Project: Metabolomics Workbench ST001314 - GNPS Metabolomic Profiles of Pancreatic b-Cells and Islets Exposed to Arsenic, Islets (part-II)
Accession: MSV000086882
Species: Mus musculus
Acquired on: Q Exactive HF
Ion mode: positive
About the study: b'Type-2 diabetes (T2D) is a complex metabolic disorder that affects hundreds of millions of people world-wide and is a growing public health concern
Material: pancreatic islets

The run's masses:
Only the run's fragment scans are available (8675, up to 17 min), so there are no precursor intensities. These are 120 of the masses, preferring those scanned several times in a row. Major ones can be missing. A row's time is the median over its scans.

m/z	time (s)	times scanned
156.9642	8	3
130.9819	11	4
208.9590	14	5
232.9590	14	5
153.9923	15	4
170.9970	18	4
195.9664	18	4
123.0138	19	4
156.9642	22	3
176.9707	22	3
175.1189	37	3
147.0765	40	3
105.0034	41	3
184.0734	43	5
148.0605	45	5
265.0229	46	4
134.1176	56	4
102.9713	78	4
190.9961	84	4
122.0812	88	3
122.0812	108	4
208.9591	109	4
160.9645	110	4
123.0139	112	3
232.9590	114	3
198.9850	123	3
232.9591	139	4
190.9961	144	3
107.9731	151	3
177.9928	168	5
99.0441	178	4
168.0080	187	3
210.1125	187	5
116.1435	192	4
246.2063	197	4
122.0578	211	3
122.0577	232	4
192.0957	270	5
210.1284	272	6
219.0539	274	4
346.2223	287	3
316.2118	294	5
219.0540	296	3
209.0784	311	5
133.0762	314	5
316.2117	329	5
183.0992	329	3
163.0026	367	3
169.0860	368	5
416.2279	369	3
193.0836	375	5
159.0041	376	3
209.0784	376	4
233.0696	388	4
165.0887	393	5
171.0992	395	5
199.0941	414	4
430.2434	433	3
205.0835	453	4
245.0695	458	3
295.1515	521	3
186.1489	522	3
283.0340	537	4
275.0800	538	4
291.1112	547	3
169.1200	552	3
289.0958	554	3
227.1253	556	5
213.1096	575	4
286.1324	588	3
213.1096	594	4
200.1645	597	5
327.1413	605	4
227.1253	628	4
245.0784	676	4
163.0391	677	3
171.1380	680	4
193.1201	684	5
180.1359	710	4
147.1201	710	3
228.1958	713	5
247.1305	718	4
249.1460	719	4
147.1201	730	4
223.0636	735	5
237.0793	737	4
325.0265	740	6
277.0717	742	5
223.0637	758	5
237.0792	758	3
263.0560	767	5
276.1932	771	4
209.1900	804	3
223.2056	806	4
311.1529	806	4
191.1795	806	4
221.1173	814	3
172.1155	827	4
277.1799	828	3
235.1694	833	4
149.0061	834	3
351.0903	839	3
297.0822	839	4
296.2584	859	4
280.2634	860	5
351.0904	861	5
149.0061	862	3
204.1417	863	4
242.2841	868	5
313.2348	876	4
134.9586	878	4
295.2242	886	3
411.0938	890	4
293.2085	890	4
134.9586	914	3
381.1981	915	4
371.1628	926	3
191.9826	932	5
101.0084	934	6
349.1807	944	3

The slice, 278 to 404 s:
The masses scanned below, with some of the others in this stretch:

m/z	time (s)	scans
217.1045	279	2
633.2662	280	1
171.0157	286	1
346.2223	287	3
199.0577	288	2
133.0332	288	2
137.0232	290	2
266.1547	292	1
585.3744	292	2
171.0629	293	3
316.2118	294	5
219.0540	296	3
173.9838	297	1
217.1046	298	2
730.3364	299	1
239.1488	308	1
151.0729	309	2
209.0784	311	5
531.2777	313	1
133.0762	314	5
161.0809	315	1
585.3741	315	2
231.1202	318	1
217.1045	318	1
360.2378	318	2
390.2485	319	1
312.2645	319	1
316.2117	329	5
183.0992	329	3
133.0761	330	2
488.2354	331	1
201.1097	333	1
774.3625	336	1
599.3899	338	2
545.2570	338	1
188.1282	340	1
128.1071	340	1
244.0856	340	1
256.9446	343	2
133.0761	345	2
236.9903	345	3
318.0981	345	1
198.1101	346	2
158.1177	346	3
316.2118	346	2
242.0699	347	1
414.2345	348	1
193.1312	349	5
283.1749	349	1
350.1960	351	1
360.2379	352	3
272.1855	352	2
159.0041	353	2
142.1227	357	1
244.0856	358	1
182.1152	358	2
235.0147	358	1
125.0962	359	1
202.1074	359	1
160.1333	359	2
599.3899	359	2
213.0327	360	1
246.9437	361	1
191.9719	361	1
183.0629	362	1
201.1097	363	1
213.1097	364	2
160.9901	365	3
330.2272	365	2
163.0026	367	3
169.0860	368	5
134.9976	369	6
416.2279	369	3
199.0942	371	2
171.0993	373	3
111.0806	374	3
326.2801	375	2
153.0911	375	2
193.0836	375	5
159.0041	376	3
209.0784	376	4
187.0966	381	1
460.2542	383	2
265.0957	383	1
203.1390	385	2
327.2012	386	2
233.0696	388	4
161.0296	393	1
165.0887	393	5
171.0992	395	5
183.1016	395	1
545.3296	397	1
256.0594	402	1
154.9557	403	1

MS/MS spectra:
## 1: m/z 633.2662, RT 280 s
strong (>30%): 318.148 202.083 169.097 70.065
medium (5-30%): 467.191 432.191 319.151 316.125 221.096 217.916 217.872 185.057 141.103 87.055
Formula: undetermined. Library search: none.

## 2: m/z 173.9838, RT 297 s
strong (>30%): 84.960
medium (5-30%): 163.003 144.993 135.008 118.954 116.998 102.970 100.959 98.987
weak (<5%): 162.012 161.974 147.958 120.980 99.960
Likely inorganic or metal-containing ion.

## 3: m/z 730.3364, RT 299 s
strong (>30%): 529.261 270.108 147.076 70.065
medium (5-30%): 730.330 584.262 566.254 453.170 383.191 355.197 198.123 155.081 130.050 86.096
Formula: undetermined. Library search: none.

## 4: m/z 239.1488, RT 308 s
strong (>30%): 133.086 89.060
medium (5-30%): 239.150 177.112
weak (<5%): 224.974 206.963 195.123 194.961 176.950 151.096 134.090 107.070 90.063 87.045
Ion formula C10H23O6+; adduct and structure open. Likely class: Organooxygen compounds.
Assigned peaks: 89.060 = C4H9O2+; 133.086 = C6H13O3+; 151.096 = C6H15O4+; 177.112 = C8H17O4+; 239.150 = C10H23O6+ precursor

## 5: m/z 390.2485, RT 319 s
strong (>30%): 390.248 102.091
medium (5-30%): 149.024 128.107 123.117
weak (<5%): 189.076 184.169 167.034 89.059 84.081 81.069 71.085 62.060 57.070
Best ion formula, uncertain: C19H36NO7+.
Assigned peaks: 102.091 = C5H12NO+; 123.117 = C9H15+; 128.107 = C7H14NO+; 149.024 = C8H5O3+; 390.248 = C19H36NO7+ precursor

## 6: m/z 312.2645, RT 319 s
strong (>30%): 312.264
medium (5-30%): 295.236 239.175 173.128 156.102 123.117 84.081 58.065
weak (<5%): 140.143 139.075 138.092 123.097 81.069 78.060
Likely formula C17H33N3O2 ([M+H]+, ion C17H34N3O2+). Likely class: Fatty Acyls.
Chance of each structure for C17H33N3O2 [M+H]+: 19% CC1(C)CC(NC(=O)CCCCCCC(N)=O)CC(C)(C)N1 (in silico); 81% none of these
Assigned peaks: 58.065 = C3H8N+; 81.069 = C6H9+; 84.081 = C5H10N+; 123.117 = C9H15+; 138.092 = C8H12NO+; 139.075 = C8H11O2+; 140.143 = C9H18N+; 156.102 = C8H14NO2+; 173.128 = C8H17N2O2+; 239.175 = C13H23N2O2+; 312.264 = C17H34N3O2+ precursor

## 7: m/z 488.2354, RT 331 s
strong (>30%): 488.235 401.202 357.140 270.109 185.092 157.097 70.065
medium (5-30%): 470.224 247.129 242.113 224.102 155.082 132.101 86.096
Likely formula C20H33N5O9 ([M+H]+, ion C20H34N5O9+). Likely class: Polypeptides.
Assigned peaks: 70.065 = C4H8N+; 86.096 = C5H12N+; 132.101 = C6H14NO2+; 155.082 = C7H11N2O2+; 157.097 = C7H13N2O2+; 185.092 = C8H13N2O3+; 224.102 = C10H14N3O3+; 242.113 = C10H16N3O4+; 247.129 = C10H19N2O5+; 270.109 = C11H16N3O5+; 357.140 = C14H21N4O7+; 401.202 = C17H29N4O7+; 470.224 = C20H32N5O8+; 488.235 = C20H34N5O9+ precursor

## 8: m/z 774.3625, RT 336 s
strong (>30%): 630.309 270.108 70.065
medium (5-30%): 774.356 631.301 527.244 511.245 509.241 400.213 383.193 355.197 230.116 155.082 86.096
Formula: undetermined. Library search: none.

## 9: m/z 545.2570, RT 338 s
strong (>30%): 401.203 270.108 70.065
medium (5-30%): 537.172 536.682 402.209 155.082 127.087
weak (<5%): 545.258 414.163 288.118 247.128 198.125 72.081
Formula: undetermined. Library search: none.

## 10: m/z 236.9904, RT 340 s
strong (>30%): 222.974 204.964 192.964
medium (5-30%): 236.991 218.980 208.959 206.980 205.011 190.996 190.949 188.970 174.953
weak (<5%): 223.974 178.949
Likely inorganic or metal-containing ion.

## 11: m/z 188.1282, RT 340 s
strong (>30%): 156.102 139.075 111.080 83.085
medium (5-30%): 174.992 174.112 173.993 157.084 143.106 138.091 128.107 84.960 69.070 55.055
Likely formula C9H17NO3 ([M+H]+, ion C9H18NO3+).
Chance of each structure for C9H17NO3 [M+H]+: 27% methyl 8-amino-8-oxooctanoate, COC(=O)CCCCCCC(N)=O; 73% none of these
Assigned peaks: 55.055 = C4H7+; 69.070 = C5H9+; 83.085 = C6H11+; 111.080 = C7H11O+; 128.107 = C7H14NO+; 138.091 = C8H12NO+; 139.075 = C8H11O2+; 143.106 = C8H15O2+; 156.102 = C8H14NO2+; 174.112 = C8H16NO3+

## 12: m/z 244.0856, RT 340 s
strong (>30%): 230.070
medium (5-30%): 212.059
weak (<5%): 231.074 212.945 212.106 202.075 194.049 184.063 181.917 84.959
Likely metal adduct ion.

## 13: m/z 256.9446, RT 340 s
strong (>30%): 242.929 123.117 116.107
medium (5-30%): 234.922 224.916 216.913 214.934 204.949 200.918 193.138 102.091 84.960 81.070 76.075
Likely inorganic or metal-containing ion. A better scan would help confirm this.

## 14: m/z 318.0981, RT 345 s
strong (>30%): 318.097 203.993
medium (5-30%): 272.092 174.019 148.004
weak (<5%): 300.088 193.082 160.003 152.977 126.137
Likely formula C11H21NO6S ([M+Na]+, ion C11H21NNaO6S+). Likely class: Fatty Acyls.
Assigned peaks: 203.993 = C4H7NNaO5S+; 272.092 = C10H19NNaO4S+; 300.088 = C11H19NNaO5S+; 318.097 = C11H21NNaO6S+ precursor

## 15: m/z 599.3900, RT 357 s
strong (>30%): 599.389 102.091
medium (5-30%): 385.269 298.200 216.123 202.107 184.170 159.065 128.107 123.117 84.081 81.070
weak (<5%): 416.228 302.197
Candidate ion formulas, none certain: C31H55N2O9+, score 0.57. Under C31H55N2O9+: fragments: 385.269 C20H37N2O5+, 298.200 C16H28NO4+, 216.123 C10H18NO4+, 202.107 C9H16NO4+, 184.170 C11H22NO+, 159.065 C7H11O4+, 128.107 C7H14NO+, 123.117 C9H15+, 102.091 C5H12NO+, 84.081 C5H10N+, 81.070 C6H9+. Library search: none.

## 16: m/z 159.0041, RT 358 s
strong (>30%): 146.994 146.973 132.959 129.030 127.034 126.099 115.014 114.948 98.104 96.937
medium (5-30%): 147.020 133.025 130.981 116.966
Losses from the precursor: CO2 to 115.014. Formula: undetermined. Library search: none.

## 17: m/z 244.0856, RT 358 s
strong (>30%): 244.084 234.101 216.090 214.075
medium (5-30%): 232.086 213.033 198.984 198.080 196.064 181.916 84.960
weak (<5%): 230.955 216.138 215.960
Likely metal adduct ion.

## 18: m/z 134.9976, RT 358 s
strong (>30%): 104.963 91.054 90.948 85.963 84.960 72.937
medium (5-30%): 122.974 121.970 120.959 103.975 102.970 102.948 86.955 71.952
Likely inorganic or metal-containing ion.

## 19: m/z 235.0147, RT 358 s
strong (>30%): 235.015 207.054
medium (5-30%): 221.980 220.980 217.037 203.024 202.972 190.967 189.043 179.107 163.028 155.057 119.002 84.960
Best ion formula, uncertain: C8H8N2NaO3S+. Another ion of the same compound would help confirm this.

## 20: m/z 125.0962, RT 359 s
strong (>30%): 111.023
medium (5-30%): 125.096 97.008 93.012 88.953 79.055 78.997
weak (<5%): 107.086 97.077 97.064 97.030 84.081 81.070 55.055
Ion formula C8H13O+; adduct and structure open. May be an in-source fragment. Much of the strong signal is not assigned to this ion.

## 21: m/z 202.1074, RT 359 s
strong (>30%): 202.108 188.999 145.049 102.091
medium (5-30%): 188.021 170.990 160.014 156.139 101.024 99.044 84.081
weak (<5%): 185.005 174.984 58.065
Best ion formula, uncertain: C9H16NO4+.
Assigned peaks: 58.065 = C3H8N+; 84.081 = C5H10N+; 99.044 = C5H7O2+; 101.024 = C4H5O3+; 102.091 = C5H12NO+; 145.049 = C6H9O4+; 202.108 = C9H16NO4+ precursor

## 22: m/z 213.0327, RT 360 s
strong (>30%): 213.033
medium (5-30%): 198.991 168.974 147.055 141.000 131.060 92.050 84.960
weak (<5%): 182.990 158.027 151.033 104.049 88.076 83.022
Best ion formula, uncertain: C8H9N2O3S+.
Chance of each structure for C8H8N2O3S [M+H]+: 10% 1-methylbenzimidazole-2-sulfonic acid, Cn1c(S(=O)(=O)O)nc2ccccc21; 90% none of these
Assigned peaks: 92.050 = C6H6N+; 104.049 = C7H6N+; 131.060 = C8H7N2+; 141.000 = C6H5O2S+; 147.055 = C8H7N2O+; 151.033 = C7H7N2S+; 158.027 = C6H8NO2S+; 213.033 = C8H9N2O3S+ precursor

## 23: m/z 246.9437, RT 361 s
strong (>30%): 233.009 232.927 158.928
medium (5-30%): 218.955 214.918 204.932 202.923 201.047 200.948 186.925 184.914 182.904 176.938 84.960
Likely inorganic or metal-containing ion.

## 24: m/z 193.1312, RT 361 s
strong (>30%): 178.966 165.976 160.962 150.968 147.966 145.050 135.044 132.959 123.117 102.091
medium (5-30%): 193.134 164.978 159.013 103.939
Likely inorganic or metal-containing ion. A better scan would help confirm this.

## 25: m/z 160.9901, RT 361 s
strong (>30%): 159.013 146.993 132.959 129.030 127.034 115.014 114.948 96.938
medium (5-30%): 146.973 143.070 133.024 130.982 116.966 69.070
Losses from the precursor: C2H4 to 132.959, C2H6O to 114.948. Formula: undetermined. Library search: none.

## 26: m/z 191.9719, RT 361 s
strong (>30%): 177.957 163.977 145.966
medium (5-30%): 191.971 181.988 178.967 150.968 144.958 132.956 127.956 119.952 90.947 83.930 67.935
Likely inorganic or metal-containing ion.

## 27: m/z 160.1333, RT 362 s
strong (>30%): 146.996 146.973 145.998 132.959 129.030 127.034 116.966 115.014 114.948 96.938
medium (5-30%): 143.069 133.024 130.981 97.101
Likely formula C8H14O2 ([M+NH4]+, ion C8H18NO2+). Much of the strong signal is not assigned to this ion.

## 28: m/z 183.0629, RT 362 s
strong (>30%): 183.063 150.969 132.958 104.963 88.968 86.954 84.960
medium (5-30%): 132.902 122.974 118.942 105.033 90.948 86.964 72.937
Likely inorganic or metal-containing ion.

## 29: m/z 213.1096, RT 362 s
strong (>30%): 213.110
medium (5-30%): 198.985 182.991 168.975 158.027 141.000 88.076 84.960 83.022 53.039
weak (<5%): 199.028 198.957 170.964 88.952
Best ion formula, uncertain: C9H18NaO4+. The call may need more than this one scan.

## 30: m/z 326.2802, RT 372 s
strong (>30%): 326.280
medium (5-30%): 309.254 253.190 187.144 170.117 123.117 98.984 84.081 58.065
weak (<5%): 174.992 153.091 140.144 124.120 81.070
Likely formula C18H35N3O2 ([M+H]+, ion C18H36N3O2+). Likely class: Fatty Acyls.
Chance of each structure for C18H35N3O2 [M+H]+: 19% CC1(C)CC(NC(=O)CCCCCCCC(N)=O)CC(C)(C)N1 (in silico); 81% none of these
Assigned peaks: 58.065 = C3H8N+; 81.070 = C6H9+; 84.081 = C5H10N+; 123.117 = C9H15+; 140.144 = C9H18N+; 170.117 = C9H16NO2+; 187.144 = C9H19N2O2+; 253.190 = C14H25N2O2+; 309.254 = C18H33N2O2+; 326.280 = C18H36N3O2+ precursor

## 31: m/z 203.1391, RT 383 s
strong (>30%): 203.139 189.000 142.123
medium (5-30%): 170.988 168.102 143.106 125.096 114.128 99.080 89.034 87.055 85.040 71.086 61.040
Ion formula C9H19N2O3+; adduct and structure open.
Assigned peaks: 71.086 = C5H11+; 85.040 = C3H5N2O+; 87.055 = C3H7N2O+; 89.034 = C2H5N2O2+; 99.080 = C6H11O+; 114.128 = C7H16N+; 125.096 = C8H13O+; 142.123 = C8H16NO+; 143.106 = C8H15O2+; 168.102 = C9H14NO2+; 203.139 = C9H19N2O3+ precursor

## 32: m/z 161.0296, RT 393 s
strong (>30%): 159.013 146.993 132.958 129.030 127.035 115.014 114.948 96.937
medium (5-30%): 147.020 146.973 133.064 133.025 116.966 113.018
Formula: undetermined. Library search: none.

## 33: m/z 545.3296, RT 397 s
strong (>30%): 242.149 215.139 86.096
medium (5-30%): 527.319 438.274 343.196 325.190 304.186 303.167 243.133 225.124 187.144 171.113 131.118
Likely formula C24H44N6O8 ([M+H]+, ion C24H45N6O8+).
Assigned peaks: 86.096 = C5H12N+; 131.118 = C6H15N2O+; 171.113 = C8H15N2O2+; 187.144 = C9H19N2O2+; 215.139 = C10H19N2O3+; 242.149 = C11H20N3O3+; 243.133 = C11H19N2O4+; 303.167 = C12H23N4O5+; 304.186 = C13H26N3O5+; 527.319 = C24H43N6O7+

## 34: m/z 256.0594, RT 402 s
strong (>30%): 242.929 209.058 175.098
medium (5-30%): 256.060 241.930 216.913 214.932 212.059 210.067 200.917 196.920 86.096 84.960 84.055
Ion formula C9H11ClN5O2+; adduct and structure open.

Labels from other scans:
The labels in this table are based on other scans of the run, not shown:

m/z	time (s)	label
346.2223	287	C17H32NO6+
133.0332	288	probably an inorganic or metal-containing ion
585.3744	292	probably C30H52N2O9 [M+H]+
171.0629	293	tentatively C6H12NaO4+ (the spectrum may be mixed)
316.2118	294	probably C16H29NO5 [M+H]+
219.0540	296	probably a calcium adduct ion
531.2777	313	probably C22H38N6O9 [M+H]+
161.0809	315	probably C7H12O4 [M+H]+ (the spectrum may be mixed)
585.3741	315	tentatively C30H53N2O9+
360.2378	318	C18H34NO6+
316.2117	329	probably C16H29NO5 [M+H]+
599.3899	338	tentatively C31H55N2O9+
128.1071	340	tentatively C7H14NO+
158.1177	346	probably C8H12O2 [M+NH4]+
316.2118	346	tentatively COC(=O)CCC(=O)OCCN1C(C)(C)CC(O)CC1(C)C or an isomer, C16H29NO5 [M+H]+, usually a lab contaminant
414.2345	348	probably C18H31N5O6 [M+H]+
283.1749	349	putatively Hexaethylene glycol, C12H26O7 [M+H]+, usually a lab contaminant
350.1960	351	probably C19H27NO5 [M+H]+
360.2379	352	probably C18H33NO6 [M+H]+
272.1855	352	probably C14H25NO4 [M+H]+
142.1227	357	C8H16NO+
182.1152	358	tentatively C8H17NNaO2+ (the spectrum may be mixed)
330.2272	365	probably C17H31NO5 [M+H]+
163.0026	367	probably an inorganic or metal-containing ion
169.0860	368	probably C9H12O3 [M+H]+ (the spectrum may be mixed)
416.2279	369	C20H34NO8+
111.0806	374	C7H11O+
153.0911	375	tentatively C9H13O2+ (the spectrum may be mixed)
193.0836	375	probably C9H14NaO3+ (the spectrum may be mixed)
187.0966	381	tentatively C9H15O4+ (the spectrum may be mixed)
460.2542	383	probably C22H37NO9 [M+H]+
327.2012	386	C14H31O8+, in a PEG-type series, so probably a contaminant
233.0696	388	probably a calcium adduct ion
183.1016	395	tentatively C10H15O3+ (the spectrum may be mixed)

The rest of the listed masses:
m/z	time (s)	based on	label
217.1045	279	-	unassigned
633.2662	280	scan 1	unassigned
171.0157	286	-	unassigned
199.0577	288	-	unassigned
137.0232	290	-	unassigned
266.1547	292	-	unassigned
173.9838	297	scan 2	probably an inorganic or metal-containing ion
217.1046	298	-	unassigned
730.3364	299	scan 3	unassigned
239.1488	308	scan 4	C10H23O6+
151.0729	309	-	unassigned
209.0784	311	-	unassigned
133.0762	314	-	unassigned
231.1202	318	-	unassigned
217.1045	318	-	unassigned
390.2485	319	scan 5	tentatively C19H36NO7+
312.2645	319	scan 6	probably C17H33N3O2 [M+H]+
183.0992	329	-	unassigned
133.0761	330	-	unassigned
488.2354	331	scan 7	probably C20H33N5O9 [M+H]+
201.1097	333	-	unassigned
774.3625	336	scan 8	unassigned
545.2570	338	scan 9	unassigned
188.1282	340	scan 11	probably C9H17NO3 [M+H]+
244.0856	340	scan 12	probably a metal adduct ion
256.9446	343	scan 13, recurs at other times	probably an inorganic or metal-containing ion (perhaps background, or a peak's tail)
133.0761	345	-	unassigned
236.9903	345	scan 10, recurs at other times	probably an inorganic or metal-containing ion (perhaps background, or a peak's tail)
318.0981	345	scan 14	probably C11H21NO6S [M+Na]+
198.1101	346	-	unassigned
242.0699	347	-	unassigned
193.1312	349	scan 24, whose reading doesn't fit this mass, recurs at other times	unassigned (perhaps background, or a peak's tail)
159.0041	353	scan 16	unassigned
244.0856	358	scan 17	probably a metal adduct ion
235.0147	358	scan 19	tentatively C8H8N2NaO3S+
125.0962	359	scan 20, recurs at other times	probably C8H13O+ (the spectrum may be mixed) (perhaps background, or a peak's tail)
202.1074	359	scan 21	tentatively C9H16NO4+
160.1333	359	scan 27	probably C8H14O2 [M+NH4]+ (the spectrum may be mixed)
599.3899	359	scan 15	unassigned
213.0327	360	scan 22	tentatively C8H9N2O3S+
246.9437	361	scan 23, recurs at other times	probably an inorganic or metal-containing ion (perhaps background, or a peak's tail)
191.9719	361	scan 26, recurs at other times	probably an inorganic or metal-containing ion (perhaps background, or a peak's tail)
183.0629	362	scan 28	probably an inorganic or metal-containing ion
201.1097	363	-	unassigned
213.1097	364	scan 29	tentatively C9H18NaO4+
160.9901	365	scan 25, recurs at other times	unassigned (perhaps background, or a peak's tail)
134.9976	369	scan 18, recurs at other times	probably an inorganic or metal-containing ion (perhaps background, or a peak's tail)
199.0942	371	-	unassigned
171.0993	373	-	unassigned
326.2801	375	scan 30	probably C18H35N3O2 [M+H]+
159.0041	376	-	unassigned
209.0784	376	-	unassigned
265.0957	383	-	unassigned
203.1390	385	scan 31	C9H19N2O3+
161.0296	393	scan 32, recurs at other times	unassigned (perhaps background, or a peak's tail)
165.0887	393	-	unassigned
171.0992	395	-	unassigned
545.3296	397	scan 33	probably C24H44N6O8 [M+H]+
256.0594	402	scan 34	probably C9H11ClN5O2+
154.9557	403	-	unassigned